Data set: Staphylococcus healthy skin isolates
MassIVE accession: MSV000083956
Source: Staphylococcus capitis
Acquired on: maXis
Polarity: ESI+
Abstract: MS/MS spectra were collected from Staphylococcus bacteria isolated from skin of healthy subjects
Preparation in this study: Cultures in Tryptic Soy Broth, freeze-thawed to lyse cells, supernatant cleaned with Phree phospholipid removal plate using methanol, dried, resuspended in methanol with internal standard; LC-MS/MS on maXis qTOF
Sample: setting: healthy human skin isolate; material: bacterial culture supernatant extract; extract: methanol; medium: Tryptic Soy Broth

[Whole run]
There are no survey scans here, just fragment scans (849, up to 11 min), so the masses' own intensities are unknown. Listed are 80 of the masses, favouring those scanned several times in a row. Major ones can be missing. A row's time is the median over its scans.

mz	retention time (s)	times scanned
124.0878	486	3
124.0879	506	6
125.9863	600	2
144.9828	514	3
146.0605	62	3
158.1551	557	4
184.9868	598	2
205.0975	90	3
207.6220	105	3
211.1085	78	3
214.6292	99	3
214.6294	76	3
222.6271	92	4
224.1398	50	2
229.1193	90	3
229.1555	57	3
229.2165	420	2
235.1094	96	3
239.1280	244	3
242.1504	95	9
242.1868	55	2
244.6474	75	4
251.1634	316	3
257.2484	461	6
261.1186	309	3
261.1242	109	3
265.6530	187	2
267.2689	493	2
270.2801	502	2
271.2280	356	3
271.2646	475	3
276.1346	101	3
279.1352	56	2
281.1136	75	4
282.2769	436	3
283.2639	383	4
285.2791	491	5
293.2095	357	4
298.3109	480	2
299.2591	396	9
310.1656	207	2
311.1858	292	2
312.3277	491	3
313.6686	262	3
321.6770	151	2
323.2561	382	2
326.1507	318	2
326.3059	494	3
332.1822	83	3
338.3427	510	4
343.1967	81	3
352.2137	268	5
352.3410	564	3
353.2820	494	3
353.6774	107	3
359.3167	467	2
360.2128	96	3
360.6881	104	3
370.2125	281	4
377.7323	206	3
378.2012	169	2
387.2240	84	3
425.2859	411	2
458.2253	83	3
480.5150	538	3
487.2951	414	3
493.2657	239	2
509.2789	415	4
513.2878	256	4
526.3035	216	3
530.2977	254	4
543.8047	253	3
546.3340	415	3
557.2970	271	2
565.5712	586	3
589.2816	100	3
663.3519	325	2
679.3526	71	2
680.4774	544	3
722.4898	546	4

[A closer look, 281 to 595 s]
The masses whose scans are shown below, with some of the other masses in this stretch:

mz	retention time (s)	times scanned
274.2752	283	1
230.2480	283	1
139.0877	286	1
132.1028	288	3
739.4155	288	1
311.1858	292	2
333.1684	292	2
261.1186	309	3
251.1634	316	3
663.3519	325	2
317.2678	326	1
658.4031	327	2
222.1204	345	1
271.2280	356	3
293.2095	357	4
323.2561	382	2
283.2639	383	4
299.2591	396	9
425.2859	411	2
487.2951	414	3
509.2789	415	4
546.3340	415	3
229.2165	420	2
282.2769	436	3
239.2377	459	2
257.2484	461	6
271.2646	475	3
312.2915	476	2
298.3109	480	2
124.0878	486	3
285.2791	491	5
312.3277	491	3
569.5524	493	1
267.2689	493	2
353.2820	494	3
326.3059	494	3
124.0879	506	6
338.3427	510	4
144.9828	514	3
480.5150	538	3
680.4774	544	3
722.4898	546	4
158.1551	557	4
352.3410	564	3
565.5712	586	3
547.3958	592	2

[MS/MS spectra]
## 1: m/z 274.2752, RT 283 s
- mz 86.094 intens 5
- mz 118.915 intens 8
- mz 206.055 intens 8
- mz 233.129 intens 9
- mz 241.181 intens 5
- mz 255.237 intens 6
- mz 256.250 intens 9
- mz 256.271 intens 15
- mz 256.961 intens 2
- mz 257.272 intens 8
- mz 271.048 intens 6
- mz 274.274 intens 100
Best ion formula, uncertain: C16H36NO2+. This scan alone may not settle the call.

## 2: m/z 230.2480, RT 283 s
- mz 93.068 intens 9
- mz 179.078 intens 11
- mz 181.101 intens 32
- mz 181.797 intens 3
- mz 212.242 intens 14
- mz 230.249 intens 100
Best ion formula, uncertain: C14H32NO+.

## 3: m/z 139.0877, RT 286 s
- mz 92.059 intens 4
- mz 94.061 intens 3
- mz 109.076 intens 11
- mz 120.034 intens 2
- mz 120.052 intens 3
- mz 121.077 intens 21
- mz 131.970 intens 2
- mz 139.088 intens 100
Ion C7H11N2O+, likely [M+H]+ of C7H10N2O; structure open. This scan alone may not settle the call.
Fragment ions: 109.076 C6H9N2+ | 121.077 C7H9N2+ | 139.088 C7H11N2O+ (precursor)

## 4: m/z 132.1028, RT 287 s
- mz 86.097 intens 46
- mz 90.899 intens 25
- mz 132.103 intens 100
[M+H]+ of C6H13NO2; a weak lead is Leucine, CC(C)CC(N)C(=O)O or something close to it. Likely class: Carboxylic acids and derivatives. This scan alone may not settle the call.
Fragment ions: 86.097 C5H12N+ | 132.103 C6H14NO2+ (precursor)

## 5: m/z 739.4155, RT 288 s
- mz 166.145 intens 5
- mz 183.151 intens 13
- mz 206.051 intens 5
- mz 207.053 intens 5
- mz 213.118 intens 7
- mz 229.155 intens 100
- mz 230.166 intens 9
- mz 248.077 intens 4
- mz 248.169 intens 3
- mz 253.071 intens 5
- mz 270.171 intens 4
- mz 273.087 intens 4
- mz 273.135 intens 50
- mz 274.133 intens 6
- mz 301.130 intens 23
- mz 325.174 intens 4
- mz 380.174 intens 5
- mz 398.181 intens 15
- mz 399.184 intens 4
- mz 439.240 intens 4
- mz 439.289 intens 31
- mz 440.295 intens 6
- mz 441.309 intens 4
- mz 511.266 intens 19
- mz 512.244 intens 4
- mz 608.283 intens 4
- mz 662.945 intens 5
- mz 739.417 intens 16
Ion C37H55N8O8+, likely [M+H]+ of C37H54N8O8; structure open.
Fragment ions: 183.151 C10H19N2O+ | 229.155 C11H21N2O3+ | 230.166 C14H20N3+ | 608.283 C30H38N7O7+ | 739.417 C37H55N8O8+ (precursor)

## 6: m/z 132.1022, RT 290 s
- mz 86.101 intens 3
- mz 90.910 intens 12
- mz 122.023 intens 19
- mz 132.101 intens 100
Best ion formula, uncertain: C6H14NO2+.

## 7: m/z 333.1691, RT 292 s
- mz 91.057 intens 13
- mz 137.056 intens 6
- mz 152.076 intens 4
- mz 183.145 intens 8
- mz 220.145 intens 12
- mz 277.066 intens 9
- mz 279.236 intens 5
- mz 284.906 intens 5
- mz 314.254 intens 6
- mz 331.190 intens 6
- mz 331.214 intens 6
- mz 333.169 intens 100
Best ion formula, uncertain: C17H26NaO5+. Another ion of the same compound would help confirm this.

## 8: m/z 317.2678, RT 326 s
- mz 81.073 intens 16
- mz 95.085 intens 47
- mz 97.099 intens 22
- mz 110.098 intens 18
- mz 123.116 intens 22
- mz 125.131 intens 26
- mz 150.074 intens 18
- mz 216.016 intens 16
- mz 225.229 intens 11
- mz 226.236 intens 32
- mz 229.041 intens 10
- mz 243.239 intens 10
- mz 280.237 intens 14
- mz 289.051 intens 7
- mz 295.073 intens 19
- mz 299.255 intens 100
Composition C18H37O4+; not identified further. May be an in-source fragment.
Fragment ions: 95.085 C7H11+ | 97.099 C7H13+ | 123.116 C9H15+ | 125.131 C9H17+ | 299.255 C18H35O3+

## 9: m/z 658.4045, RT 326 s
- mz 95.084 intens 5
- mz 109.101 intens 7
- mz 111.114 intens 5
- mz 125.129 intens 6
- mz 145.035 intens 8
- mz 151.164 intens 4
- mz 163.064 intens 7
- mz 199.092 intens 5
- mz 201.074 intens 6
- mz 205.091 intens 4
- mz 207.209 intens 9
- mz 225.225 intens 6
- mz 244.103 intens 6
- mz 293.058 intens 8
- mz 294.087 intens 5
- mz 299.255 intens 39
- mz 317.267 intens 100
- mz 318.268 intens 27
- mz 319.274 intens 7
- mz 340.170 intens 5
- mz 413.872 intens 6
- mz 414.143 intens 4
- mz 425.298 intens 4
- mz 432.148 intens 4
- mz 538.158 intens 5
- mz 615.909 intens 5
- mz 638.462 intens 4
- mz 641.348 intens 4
Best ion formula, uncertain: C30H60NO14+.
Fragment ions: 95.084 C7H11+ | 109.101 C8H13+ | 201.074 C9H13O5+ | 207.209 C15H27+ | 244.103 C7H18NO8+ | 299.255 C18H35O3+ | 317.267 C18H37O4+ | 340.170 C24H22NO+

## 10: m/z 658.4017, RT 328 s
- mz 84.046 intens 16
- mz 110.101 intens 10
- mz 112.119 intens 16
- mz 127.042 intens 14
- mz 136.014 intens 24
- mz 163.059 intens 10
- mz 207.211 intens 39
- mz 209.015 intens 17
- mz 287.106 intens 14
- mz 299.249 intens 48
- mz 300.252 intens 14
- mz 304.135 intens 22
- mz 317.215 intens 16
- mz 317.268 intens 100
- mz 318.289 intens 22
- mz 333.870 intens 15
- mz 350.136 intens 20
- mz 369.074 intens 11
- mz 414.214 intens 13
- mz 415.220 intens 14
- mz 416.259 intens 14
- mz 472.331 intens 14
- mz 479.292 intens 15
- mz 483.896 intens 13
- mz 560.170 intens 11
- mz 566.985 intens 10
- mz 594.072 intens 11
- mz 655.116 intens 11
Composition C30H60NO14+; not identified further. Another ion of the same compound would help confirm this.
Fragment ions: 163.059 C6H11O5+ | 207.211 C15H27+ | 287.106 C20H15O2+ | 304.135 C20H18NO2+ | 317.268 C18H37O4+ | 350.136 C21H20NO4+ | 415.220 C17H35O11+

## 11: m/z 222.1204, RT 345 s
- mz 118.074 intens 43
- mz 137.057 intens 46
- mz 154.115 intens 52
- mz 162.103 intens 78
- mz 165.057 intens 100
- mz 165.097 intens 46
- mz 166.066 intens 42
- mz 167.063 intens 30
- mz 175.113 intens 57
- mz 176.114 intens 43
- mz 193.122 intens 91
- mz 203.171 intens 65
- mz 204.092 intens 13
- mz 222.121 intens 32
Best ion formula, uncertain: C13H17O3+. The selected precursor is its M+1 isotope peak.

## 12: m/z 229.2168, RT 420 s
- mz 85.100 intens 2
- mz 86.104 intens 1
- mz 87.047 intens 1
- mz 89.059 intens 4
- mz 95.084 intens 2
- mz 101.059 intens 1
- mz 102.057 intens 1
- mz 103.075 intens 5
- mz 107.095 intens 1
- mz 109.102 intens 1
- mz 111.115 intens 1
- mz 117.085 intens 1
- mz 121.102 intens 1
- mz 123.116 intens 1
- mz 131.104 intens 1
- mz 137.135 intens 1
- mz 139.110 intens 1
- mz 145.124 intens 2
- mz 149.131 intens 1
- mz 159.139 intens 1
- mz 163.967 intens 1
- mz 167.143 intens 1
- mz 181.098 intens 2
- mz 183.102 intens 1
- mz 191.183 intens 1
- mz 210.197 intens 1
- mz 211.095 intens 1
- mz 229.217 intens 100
Composition C14H29O2+; not identified further.
Fragment ions: 85.100 C6H13+ | 95.084 C7H11+ | 101.059 C5H9O2+ | 103.075 C5H11O2+ | 109.102 C8H13+ | 121.102 C9H13+ | 123.116 C9H15+ | 145.124 C8H17O2+ | 149.131 C11H17+ | 159.139 C9H19O2+ | 167.143 C11H19O+ | 229.217 C14H29O2+ (precursor)
Structure candidates for C14H28O2 [M+H]+, most likely first: Ethyl dodecanoate, CCCCCCCCCCCC(=O)OCC 10% | Dodecyl acetate, CCCCCCCCCCCCOC(C)=O 7% | Myristic acid, CCCCCCCCCCCCCC(=O)O 4% | something else 79%

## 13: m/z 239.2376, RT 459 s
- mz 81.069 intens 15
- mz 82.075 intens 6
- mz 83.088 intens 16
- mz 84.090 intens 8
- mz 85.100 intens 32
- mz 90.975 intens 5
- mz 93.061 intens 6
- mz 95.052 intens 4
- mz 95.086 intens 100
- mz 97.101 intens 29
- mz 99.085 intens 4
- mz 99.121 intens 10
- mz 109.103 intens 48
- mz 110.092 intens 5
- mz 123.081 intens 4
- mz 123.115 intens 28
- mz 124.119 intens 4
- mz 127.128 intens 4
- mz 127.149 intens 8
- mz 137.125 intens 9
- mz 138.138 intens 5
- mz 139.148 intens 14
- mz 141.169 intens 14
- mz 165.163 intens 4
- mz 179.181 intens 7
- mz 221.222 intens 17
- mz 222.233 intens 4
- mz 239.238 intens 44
Composition C16H31O+; not identified further. Likely class: Fatty Acyls. May be an in-source fragment.
Fragment ions: 81.069 C6H9+ | 85.100 C6H13+ | 95.086 C7H11+ | 97.101 C7H13+ | 109.103 C8H13+ | 123.115 C9H15+ | 127.149 C9H19+ | 139.148 C10H19+ | 165.163 C12H21+ | 179.181 C13H23+ | 239.238 C16H31O+ (precursor)

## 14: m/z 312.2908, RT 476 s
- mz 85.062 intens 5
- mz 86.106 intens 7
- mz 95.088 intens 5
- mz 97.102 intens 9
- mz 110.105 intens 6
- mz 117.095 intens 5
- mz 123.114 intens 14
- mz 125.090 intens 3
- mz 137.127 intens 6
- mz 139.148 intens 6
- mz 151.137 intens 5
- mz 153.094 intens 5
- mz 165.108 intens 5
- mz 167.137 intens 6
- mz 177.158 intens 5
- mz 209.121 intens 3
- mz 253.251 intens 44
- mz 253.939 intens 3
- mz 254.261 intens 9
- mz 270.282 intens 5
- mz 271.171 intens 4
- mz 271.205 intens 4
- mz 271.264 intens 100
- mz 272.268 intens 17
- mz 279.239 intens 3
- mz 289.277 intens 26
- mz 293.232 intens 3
Composition C19H38NO2+; not identified further.
Fragment ions: 97.102 C7H13+ | 139.148 C10H19+ | 253.251 C17H33O+ | 270.282 C17H36NO+ | 271.264 C17H35O2+

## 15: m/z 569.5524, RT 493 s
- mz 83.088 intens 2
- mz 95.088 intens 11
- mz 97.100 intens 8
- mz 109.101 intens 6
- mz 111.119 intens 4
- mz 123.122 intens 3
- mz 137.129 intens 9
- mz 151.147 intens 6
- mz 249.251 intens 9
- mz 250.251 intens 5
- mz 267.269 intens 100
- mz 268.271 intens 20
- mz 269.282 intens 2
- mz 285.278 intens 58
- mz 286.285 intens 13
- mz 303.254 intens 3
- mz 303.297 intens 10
Composition C36H73O4+; not identified further.
Fragment ions: 97.100 C7H13+ | 109.101 C8H13+ | 151.147 C11H19+ | 267.269 C18H35O+ | 285.278 C18H37O2+

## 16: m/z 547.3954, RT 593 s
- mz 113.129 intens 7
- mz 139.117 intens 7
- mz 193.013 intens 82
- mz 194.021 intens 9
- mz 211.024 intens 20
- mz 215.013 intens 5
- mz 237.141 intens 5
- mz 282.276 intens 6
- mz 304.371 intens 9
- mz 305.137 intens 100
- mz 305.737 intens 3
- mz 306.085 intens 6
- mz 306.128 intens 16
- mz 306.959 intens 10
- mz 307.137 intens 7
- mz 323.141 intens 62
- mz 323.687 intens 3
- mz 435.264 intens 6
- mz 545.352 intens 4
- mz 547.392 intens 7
Ion C33H55O6+, likely [M+H]+ of C33H54O6; structure open.
Fragment ions: 193.013 C9H5O5+ | 211.024 C9H7O6+ | 305.137 C17H21O5+
Structure candidates for C33H54O6 [M+H]+, most likely first: trioctyl benzene-1,2,4-tricarboxylate, CCCCCCCCOC(=O)c1ccc(C(=O)OCCCCCCCC)c(C(=O)OCCCCCCCC)c1 36% | Tris(2-ethylhexyl)trimellitate, CCCCC(CC)COC(=O)c1ccc(C(=O)OCC(CC)CCCC)c(C(=O)OCC(CC)CCCC)c1 17% | CCCCCC(C)COC(=O)c1ccc(C(=O)OCCC(C)CCCC)c(C(=O)OCCCCC(C)CC)c1 4% | something else 43%

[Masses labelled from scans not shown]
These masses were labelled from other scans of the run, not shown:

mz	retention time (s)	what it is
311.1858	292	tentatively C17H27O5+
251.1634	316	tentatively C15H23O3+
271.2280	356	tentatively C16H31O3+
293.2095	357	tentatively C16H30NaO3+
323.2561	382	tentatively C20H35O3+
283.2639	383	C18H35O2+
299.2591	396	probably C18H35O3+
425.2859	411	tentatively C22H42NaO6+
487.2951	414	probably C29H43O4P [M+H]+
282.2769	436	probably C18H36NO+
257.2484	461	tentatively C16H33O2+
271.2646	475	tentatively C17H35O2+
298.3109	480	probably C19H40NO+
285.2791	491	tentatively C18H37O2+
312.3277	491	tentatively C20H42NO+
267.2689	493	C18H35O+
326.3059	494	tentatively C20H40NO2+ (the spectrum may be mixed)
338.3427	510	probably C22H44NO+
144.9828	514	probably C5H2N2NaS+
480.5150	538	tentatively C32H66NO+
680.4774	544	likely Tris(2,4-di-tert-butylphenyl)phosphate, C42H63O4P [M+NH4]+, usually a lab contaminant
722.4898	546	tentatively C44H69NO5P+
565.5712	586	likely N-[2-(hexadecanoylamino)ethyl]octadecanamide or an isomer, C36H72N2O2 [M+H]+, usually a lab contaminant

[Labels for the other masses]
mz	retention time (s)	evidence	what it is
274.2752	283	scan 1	tentatively C16H36NO2+
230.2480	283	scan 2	tentatively C14H32NO+
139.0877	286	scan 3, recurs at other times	probably C7H10N2O [M+H]+ (perhaps background, or a peak's tail)
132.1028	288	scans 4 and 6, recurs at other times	tentatively Leucine or an isomer, C6H13NO2 [M+H]+ (perhaps background, or a peak's tail)
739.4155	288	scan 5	probably C37H54N8O8 [M+H]+
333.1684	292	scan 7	tentatively C17H26NaO5+
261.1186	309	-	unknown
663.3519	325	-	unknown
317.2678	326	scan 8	C18H37O4+
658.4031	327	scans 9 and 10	tentatively C30H60NO14+
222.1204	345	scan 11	perhaps an isotope peak of C13H17O3+
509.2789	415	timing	probably [M+Na]+ of the molecule that gives 487.2951 (C29H43O4P)
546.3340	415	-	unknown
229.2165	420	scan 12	C14H29O2+
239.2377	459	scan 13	C16H31O+
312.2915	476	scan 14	C19H38NO2+
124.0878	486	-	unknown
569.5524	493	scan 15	C36H73O4+
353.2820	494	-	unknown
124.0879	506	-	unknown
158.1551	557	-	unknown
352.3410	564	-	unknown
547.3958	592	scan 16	probably C33H54O6 [M+H]+

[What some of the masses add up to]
- At 414 s, 2 masses probably come from one molecule, C29H43O4P: 487.2951 [M+H]+ and 509.2789 [M+Na]+.